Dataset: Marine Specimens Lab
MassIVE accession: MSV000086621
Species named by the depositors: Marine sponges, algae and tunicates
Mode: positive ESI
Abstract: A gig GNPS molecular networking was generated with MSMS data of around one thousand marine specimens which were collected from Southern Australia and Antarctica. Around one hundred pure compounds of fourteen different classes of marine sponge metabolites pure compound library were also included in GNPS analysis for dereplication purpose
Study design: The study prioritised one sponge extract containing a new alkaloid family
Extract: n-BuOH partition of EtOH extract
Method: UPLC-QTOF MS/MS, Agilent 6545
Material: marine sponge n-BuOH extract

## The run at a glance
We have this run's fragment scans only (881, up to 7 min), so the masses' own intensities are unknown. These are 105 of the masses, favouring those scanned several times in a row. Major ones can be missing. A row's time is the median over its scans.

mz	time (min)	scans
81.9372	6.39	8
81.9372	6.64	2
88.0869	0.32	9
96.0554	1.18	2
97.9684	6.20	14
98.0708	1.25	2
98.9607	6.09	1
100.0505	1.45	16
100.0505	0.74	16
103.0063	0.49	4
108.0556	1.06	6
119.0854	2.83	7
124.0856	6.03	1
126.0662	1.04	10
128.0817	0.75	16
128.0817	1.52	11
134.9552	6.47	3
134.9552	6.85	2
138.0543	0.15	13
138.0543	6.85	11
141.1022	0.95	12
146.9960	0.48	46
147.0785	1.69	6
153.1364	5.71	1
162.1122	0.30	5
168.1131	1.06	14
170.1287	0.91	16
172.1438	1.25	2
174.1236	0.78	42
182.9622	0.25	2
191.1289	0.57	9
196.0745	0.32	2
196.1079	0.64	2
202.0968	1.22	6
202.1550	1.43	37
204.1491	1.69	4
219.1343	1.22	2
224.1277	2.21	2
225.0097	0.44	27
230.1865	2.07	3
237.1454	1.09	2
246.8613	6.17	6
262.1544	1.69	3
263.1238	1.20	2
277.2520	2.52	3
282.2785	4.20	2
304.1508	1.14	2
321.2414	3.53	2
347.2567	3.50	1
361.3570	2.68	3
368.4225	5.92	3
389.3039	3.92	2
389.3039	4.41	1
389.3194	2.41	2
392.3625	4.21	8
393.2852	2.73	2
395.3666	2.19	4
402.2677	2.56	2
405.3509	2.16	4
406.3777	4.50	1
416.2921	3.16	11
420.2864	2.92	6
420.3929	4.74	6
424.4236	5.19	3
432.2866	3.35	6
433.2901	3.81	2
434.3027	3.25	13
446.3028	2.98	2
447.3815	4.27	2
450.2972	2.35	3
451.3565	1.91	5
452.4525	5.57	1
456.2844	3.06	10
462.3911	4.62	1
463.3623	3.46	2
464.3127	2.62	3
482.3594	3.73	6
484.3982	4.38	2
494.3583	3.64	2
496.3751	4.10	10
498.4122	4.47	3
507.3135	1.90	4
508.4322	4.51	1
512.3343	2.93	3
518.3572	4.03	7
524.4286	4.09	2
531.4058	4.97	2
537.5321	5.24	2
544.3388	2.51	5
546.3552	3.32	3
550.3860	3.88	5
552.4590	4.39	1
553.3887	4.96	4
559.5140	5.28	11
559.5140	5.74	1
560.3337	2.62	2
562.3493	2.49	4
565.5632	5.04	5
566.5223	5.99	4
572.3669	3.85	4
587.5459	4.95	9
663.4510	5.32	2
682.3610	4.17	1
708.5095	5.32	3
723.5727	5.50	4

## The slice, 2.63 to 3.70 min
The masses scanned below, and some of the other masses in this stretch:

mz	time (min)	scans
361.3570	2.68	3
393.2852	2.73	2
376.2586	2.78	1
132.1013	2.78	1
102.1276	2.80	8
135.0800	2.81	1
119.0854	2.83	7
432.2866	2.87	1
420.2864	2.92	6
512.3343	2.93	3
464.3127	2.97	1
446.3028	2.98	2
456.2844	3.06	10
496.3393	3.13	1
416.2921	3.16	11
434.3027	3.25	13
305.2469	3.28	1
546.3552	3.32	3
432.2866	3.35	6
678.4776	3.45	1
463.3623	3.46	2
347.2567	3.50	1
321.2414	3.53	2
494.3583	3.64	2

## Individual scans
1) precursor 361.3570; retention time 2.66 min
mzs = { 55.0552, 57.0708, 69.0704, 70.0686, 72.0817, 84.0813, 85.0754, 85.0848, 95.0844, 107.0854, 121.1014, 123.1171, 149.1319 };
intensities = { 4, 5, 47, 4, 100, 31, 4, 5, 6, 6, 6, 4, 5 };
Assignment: C24H45N2+; most likely C24H44N2 as [M+H]+. No structure assigned.
Assigned peaks: m/z 57.0708 C4H9+; m/z 69.0704 C5H9+; m/z 72.0817 C4H10N+; m/z 84.0813 C5H10N+; m/z 95.0844 C7H11+; m/z 107.0854 C8H11+; m/z 121.1014 C9H13+; m/z 123.1171 C9H15+; m/z 149.1319 C11H17+

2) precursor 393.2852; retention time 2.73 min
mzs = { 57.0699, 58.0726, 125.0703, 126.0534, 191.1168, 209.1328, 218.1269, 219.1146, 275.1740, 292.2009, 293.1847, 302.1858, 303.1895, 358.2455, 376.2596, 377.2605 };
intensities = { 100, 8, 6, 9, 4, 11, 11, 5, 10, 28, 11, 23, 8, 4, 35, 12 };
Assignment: [M+NH4]+ of C21H33N3O3; best candidate, uncertain: CC(C)(C)C(=O)Nc1cc(NC(=O)C(C)(C)C)cc(NC(=O)C(C)(C)C)c1.
Assigned peaks: m/z 57.0699 C4H9+; m/z 125.0703 C6H9N2O+; m/z 209.1328 C16H17+; m/z 218.1269 C12H16N3O+; m/z 219.1146 C12H15N2O2+; m/z 275.1740 C16H23N2O2+; m/z 292.2009 C16H26N3O2+; m/z 293.1847 C16H25N2O3+; m/z 358.2455 C21H32N3O2+; m/z 376.2596 C21H34N3O3+
Structure candidates for C21H33N3O3 [M+NH4]+, most likely first: 70% CC(C)(C)C(=O)Nc1cc(NC(=O)C(C)(C)C)cc(NC(=O)C(C)(C)C)c1; 4% CC(C)(C)C(=O)Nc1cccc(NC(=O)C(C)(C)C)c1NC(=O)C(C)(C)C; 26% not listed

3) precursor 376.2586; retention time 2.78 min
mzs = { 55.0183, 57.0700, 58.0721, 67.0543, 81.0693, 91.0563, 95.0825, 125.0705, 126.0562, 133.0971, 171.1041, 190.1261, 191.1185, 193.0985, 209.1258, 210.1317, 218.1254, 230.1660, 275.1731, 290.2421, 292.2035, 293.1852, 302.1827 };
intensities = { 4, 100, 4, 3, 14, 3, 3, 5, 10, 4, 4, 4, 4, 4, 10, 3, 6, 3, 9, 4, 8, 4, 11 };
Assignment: Comes out with scan 2, and together they fit one molecule, C21H33N3O3, as [M+NH4]+ there and [M+H]+ here. Tentatively CC(C)(C)C(=O)Nc1cc(NC(=O)C(C)(C)C)cc(NC(=O)C(C)(C)C)c1 or a related isomer (C21H33N3O3, [M+H]+).
Assigned peaks: m/z 57.0700 C4H9+; m/z 81.0693 C6H9+; m/z 125.0705 C6H9N2O+; m/z 126.0562 C6H8NO2+; m/z 193.0985 C10H13N2O2+; m/z 275.1731 C16H23N2O2+; m/z 293.1852 C16H25N2O3+
Structure candidates for C21H33N3O3 [M+H]+, most likely first: 39% CC(C)(C)C(=O)Nc1cc(NC(=O)C(C)(C)C)cc(NC(=O)C(C)(C)C)c1; 5% CC(C)CC(=O)Nc1cc(NC(=O)C(C)(C)C)cc(NC(=O)C(C)(C)C)c1; 4% N-[3,5-bis(2-methylbutanoylamino)phenyl]-2-methylbutanamide, CCC(C)C(=O)Nc1cc(NC(=O)C(C)CC)cc(NC(=O)C(C)CC)c1; 52% not listed

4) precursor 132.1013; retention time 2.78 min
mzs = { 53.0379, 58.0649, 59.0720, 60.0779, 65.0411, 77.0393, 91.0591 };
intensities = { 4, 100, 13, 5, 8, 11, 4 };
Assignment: C6H14NO2+; most likely C6H13NO2 as [M+H]+. No structure assigned.
Assigned peaks: m/z 53.0379 C4H5+; m/z 58.0649 C3H8N+
Structure candidates, most likely first: 33% Alanine betaine, CC(C(=O)[O-])[N+](C)(C)C as [M+H]+; 7% (2-methoxy-2-oxoethyl)-trimethylazanium, COC(=O)C[N+](C)(C)C as [M]+; 4% Beta-alanine betaine, C[N+](C)(C)CCC(=O)[O-] as [M+H]+; 4% (3-hydroxy-2-oxopropyl)-trimethylazanium, C[N+](C)(C)CC(=O)CO as [M]+; 52% not listed

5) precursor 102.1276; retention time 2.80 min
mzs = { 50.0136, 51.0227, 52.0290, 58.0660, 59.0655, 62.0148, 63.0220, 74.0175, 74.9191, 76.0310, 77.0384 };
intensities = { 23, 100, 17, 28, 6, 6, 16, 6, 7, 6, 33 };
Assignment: Ion formula C6H16N+; adduct and structure open. This scan alone may not settle the call.

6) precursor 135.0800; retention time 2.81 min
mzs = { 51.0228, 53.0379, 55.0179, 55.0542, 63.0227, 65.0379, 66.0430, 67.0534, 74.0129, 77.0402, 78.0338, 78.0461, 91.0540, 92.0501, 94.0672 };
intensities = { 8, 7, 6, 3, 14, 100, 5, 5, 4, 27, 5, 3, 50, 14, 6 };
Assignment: Ion formula probably C9H11O+.
Assigned peaks: m/z 51.0228 C4H3+; m/z 53.0379 C4H5+; m/z 55.0179 C3H3O+; m/z 63.0227 C5H3+; m/z 65.0379 C5H5+; m/z 67.0534 C5H7+; m/z 91.0540 C7H7+

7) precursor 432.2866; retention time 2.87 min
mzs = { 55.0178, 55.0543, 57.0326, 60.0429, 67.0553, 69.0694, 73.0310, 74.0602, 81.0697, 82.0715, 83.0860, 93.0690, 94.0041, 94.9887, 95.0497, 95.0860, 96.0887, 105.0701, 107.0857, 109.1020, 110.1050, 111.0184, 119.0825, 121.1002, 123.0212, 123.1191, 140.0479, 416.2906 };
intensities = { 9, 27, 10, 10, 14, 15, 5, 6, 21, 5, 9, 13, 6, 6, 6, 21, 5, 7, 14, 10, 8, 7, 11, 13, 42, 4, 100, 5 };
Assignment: By mass alone: 109.1020 C8H13+, 107.0857 C8H11+, 105.0701 C8H9+, 95.0860 C7H11+, 83.0860 C6H11+, 81.0697 C6H9+, 74.0602 C3H8NO+, 69.0694 C5H9+, 67.0553 C5H7+, 60.0429 C2H6NO+, 57.0326 C3H5O+, 55.0543 C4H7+, 55.0178 C3H3O+. Tentative formulas, best first: C21H42N3O4S+ 0.10. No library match.

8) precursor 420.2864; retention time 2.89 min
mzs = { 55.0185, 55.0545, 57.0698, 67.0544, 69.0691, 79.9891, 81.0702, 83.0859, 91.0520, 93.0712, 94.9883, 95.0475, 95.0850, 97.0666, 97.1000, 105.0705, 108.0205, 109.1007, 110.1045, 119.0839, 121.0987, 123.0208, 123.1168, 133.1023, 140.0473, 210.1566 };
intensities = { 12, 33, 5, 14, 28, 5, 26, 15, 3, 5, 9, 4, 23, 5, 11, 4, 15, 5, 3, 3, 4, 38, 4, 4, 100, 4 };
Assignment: By mass alone: 97.1000 C7H13+, 83.0859 C6H11+, 81.0702 C6H9+, 69.0691 C5H9+, 67.0544 C5H7+, 55.0545 C4H7+, 55.0185 C3H3O+. Tentative formulas, best first: C21H43NO5P+ 0.17. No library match.

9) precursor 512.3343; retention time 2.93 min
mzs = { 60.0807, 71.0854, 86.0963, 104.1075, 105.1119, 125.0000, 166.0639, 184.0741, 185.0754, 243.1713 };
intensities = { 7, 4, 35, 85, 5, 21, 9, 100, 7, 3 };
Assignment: Tentatively the lipid LPC 16:0;O (C24H50NO8P, [M+H]+).
Assigned peaks: m/z 60.0807 C3H10N+; m/z 86.0963 C5H12N+; m/z 104.1075 C5H14NO+; m/z 125.0000 C2H6O4P+

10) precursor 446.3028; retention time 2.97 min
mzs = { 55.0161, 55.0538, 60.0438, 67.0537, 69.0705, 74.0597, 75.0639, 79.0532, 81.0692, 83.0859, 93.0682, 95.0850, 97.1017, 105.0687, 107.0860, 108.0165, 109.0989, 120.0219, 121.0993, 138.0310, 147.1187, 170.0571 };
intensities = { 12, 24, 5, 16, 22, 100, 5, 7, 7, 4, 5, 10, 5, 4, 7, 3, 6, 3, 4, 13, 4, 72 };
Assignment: By mass alone: 107.0860 C8H11+, 97.1017 C7H13+, 74.0597 C3H8NO+, 69.0705 C5H9+, 55.0538 C4H7+. No confident formula. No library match.

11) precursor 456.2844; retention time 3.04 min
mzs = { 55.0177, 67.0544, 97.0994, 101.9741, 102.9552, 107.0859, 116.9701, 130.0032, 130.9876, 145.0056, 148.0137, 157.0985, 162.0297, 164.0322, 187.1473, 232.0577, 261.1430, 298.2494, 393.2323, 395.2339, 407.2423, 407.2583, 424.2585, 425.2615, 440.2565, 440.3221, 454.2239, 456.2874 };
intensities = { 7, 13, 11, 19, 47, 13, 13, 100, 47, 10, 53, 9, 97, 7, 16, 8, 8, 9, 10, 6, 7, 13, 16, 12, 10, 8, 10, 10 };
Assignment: Losses from the precursor: CH4O to 424.2585. By mass alone: 107.0859 C8H11+, 67.0544 C5H7+, 55.0177 C3H3O+. No confident formula. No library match.

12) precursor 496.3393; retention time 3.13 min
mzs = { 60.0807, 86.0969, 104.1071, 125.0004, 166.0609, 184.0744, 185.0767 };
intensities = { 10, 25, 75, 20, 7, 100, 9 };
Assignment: [M+H]+ of LPC 16:0, C24H50NO7P (rule-based lipid annotation).
Assigned peaks: m/z 60.0807 C3H10N+; m/z 86.0969 C5H12N+; m/z 104.1071 C5H14NO+; m/z 125.0004 C2H6O4P+

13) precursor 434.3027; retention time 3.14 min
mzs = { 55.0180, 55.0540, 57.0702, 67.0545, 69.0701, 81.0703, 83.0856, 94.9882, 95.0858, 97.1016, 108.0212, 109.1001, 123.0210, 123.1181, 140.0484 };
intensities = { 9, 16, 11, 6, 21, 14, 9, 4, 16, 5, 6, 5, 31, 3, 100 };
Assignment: By mass alone: 95.0858 C7H11+, 83.0856 C6H11+, 81.0703 C6H9+, 69.0701 C5H9+, 67.0545 C5H7+, 57.0702 C4H9+, 55.0540 C4H7+, 55.0180 C3H3O+. Tentative formulas, best first: C22H45NO5P+ 0.48. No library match.

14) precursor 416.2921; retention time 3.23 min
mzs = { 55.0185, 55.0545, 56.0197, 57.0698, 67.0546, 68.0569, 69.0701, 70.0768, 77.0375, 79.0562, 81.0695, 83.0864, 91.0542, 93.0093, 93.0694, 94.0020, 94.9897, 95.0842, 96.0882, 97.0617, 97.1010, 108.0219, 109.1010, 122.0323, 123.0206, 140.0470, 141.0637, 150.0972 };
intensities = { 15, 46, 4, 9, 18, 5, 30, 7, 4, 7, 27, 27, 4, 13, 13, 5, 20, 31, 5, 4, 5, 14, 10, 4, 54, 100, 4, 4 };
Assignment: By mass alone: 109.1010 C8H13+, 83.0864 C6H11+, 69.0701 C5H9+, 67.0546 C5H7+, 57.0698 C4H9+, 55.0545 C4H7+, 55.0185 C3H3O+. Tentative formulas, best first: C22H43NO4P+ 0.14. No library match.

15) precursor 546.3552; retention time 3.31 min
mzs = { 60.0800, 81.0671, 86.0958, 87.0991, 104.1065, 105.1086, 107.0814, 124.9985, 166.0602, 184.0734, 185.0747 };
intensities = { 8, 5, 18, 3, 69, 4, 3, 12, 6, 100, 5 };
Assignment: LPC 20:3, C28H52NO7P, [M+H]+; lysophosphatidylcholine by its class-specific fragments.
Assigned peaks: m/z 60.0800 C3H10N+; m/z 86.0958 C5H12N+; m/z 104.1065 C5H14NO+; m/z 124.9985 C2H6O4P+; m/z 184.0734 C5H15NO4P+

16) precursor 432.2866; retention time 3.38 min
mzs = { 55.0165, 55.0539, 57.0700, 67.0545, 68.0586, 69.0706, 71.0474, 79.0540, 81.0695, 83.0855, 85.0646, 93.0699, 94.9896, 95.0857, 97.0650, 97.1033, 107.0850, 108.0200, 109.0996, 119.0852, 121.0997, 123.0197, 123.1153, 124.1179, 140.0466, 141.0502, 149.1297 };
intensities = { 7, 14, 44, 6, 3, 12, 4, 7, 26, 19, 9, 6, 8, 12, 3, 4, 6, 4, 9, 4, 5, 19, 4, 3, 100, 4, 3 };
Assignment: By mass alone: 95.0857 C7H11+, 93.0699 C7H9+, 83.0855 C6H11+, 69.0706 C5H9+, 67.0545 C5H7+, 57.0700 C4H9+, 55.0539 C4H7+, 55.0165 C3H3O+. Tentative formulas, best first: C22H43NO5P+ 0.19. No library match.

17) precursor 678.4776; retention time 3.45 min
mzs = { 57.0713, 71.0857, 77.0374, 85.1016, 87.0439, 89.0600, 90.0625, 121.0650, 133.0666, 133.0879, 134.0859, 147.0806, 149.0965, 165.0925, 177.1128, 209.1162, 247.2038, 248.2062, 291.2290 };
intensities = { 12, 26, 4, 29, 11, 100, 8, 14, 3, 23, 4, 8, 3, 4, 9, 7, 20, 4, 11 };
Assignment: Ion formula C35H68NO11+; adduct and structure open.
Assigned peaks: m/z 57.0713 C4H9+; m/z 71.0857 C5H11+; m/z 85.1016 C6H13+; m/z 87.0439 C4H7O2+; m/z 89.0600 C4H9O2+; m/z 121.0650 C8H9O+; m/z 147.0806 C10H11O+; m/z 177.1128 C8H17O4+; m/z 209.1162 C12H17O3+; m/z 247.2038 C17H27O+; m/z 291.2290 C19H31O2+

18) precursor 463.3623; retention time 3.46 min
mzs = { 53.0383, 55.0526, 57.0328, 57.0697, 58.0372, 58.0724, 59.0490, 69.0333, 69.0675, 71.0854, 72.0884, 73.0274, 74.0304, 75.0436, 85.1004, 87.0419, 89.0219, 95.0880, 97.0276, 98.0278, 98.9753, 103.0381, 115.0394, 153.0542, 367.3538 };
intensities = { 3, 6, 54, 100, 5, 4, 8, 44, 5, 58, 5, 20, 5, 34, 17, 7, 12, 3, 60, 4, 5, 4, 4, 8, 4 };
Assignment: C25H51O7+; most likely C25H50O7 as [M+H]+. No structure assigned.
Assigned peaks: m/z 57.0328 C3H5O+; m/z 57.0697 C4H9+; m/z 59.0490 C3H7O+; m/z 69.0333 C4H5O+; m/z 71.0854 C5H11+; m/z 73.0274 C3H5O2+; m/z 75.0436 C3H7O2+; m/z 85.1004 C6H13+; m/z 89.0219 C3H5O3+; m/z 97.0276 C5H5O2+; m/z 153.0542 C8H9O3+
Structure candidates for C25H50O7 [M+H]+, most likely first: 20% sacrotride A, CCCCCCC(C)CCCCCCCCCOCC(O)COC1C(O)C(O)C(O)C1O; 9% CC(C)CCCCCCCCCCCCCCOCC(O)COC1C(O)C(O)C(O)C1O; 3% CCCCCCCCCCCCCCCCCOCC(O)COC1C(O)C(O)C(O)C1O (in silico); 68% not listed

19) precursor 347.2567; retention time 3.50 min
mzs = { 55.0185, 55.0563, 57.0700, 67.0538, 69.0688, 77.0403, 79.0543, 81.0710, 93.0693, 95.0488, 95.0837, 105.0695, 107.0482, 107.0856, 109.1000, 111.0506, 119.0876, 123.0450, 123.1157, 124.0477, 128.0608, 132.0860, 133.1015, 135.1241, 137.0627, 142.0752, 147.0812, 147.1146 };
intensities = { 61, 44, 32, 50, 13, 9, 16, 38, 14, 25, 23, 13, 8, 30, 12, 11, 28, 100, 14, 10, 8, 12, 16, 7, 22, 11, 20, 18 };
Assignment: Ion formula C22H35O3+; adduct and structure open.
Assigned peaks: m/z 55.0185 C3H3O+; m/z 57.0700 C4H9+; m/z 67.0538 C5H7+; m/z 69.0688 C5H9+; m/z 79.0543 C6H7+; m/z 81.0710 C6H9+; m/z 93.0693 C7H9+; m/z 95.0488 C6H7O+; m/z 105.0695 C8H9+; m/z 107.0482 C7H7O+; m/z 107.0856 C8H11+; m/z 109.1000 C8H13+; m/z 123.0450 C7H7O2+; m/z 123.1157 C9H15+; m/z 133.1015 C10H13+; m/z 147.0812 C10H11O+

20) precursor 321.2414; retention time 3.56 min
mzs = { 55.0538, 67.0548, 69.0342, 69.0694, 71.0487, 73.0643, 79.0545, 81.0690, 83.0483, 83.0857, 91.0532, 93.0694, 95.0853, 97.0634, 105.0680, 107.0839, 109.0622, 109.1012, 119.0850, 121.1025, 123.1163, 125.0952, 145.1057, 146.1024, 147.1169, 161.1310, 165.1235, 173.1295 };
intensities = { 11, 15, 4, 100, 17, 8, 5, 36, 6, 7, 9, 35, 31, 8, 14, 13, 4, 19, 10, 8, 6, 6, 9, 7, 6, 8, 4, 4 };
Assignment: Ion formula C20H33O3+; adduct and structure open.
Assigned peaks: m/z 55.0538 C4H7+; m/z 67.0548 C5H7+; m/z 69.0342 C4H5O+; m/z 69.0694 C5H9+; m/z 71.0487 C4H7O+; m/z 73.0643 C4H9O+; m/z 79.0545 C6H7+; m/z 81.0690 C6H9+; m/z 83.0483 C5H7O+; m/z 83.0857 C6H11+; m/z 91.0532 C7H7+; m/z 93.0694 C7H9+; m/z 95.0853 C7H11+; m/z 97.0634 C6H9O+; m/z 107.0839 C8H11+; m/z 109.1012 C8H13+; m/z 119.0850 C9H11+; m/z 121.1025 C9H13+; m/z 123.1163 C9H15+; m/z 125.0952 C8H13O+; m/z 147.1169 C11H15+; m/z 161.1310 C12H17+

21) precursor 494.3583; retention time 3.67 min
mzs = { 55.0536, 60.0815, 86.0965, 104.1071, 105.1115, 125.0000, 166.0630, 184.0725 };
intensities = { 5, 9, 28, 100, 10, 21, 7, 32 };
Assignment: Lipid LPC O-17:1 (C25H52NO6P, [M+H]+); chains and positions are not fixed.
Assigned peaks: m/z 55.0536 C4H7+; m/z 60.0815 C3H10N+; m/z 86.0965 C5H12N+; m/z 104.1071 C5H14NO+; m/z 125.0000 C2H6O4P+; m/z 166.0630 C5H13NO3P+; m/z 184.0725 C5H15NO4P+

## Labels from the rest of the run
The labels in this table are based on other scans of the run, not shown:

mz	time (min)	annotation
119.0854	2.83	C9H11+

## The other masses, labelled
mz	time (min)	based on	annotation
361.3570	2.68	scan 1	probably C24H44N2 [M+H]+
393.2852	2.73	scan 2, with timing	probably [M+NH4]+ of the molecule that gives 376.2586 (C21H33N3O3), usually a lab contaminant
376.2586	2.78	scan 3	tentatively CC(C)(C)C(=O)Nc1cc(NC(=O)C(C)(C)C)cc(NC(=O)C(C)(C)C)c1 or an isomer, C21H33N3O3 [M+H]+, usually a lab contaminant
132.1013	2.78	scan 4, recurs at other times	probably C6H13NO2 [M+H]+ (perhaps background, or a peak's tail)
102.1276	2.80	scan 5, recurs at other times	probably C6H16N+ (perhaps background, or a peak's tail)
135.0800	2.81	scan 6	tentatively C9H11O+
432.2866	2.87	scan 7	unassigned
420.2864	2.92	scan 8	unassigned
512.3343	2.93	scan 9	tentatively LPC 16:0;O, C24H50NO8P [M+H]+
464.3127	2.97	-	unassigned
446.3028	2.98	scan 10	unassigned
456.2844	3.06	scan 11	unassigned
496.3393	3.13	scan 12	LPC 16:0, C24H50NO7P [M+H]+
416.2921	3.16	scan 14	unassigned
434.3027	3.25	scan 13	unassigned
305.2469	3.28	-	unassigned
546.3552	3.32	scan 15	LPC 20:3, C28H52NO7P [M+H]+
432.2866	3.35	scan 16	unassigned
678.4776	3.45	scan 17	C35H68NO11+
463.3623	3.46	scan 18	probably C25H50O7 [M+H]+
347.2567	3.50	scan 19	C22H35O3+
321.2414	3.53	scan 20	C20H33O3+
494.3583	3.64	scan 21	LPC O-17:1, C25H52NO6P [M+H]+

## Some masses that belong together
- At 2.78 min, 2 masses probably come from one molecule, tentatively CC(C)(C)C(=O)Nc1cc(NC(=O)C(C)(C)C)cc(NC(=O)C(C)(C)C)c1 or an isomer (C21H33N3O3), usually a lab contaminant: 376.2586 [M+H]+ and 393.2852 [M+NH4]+.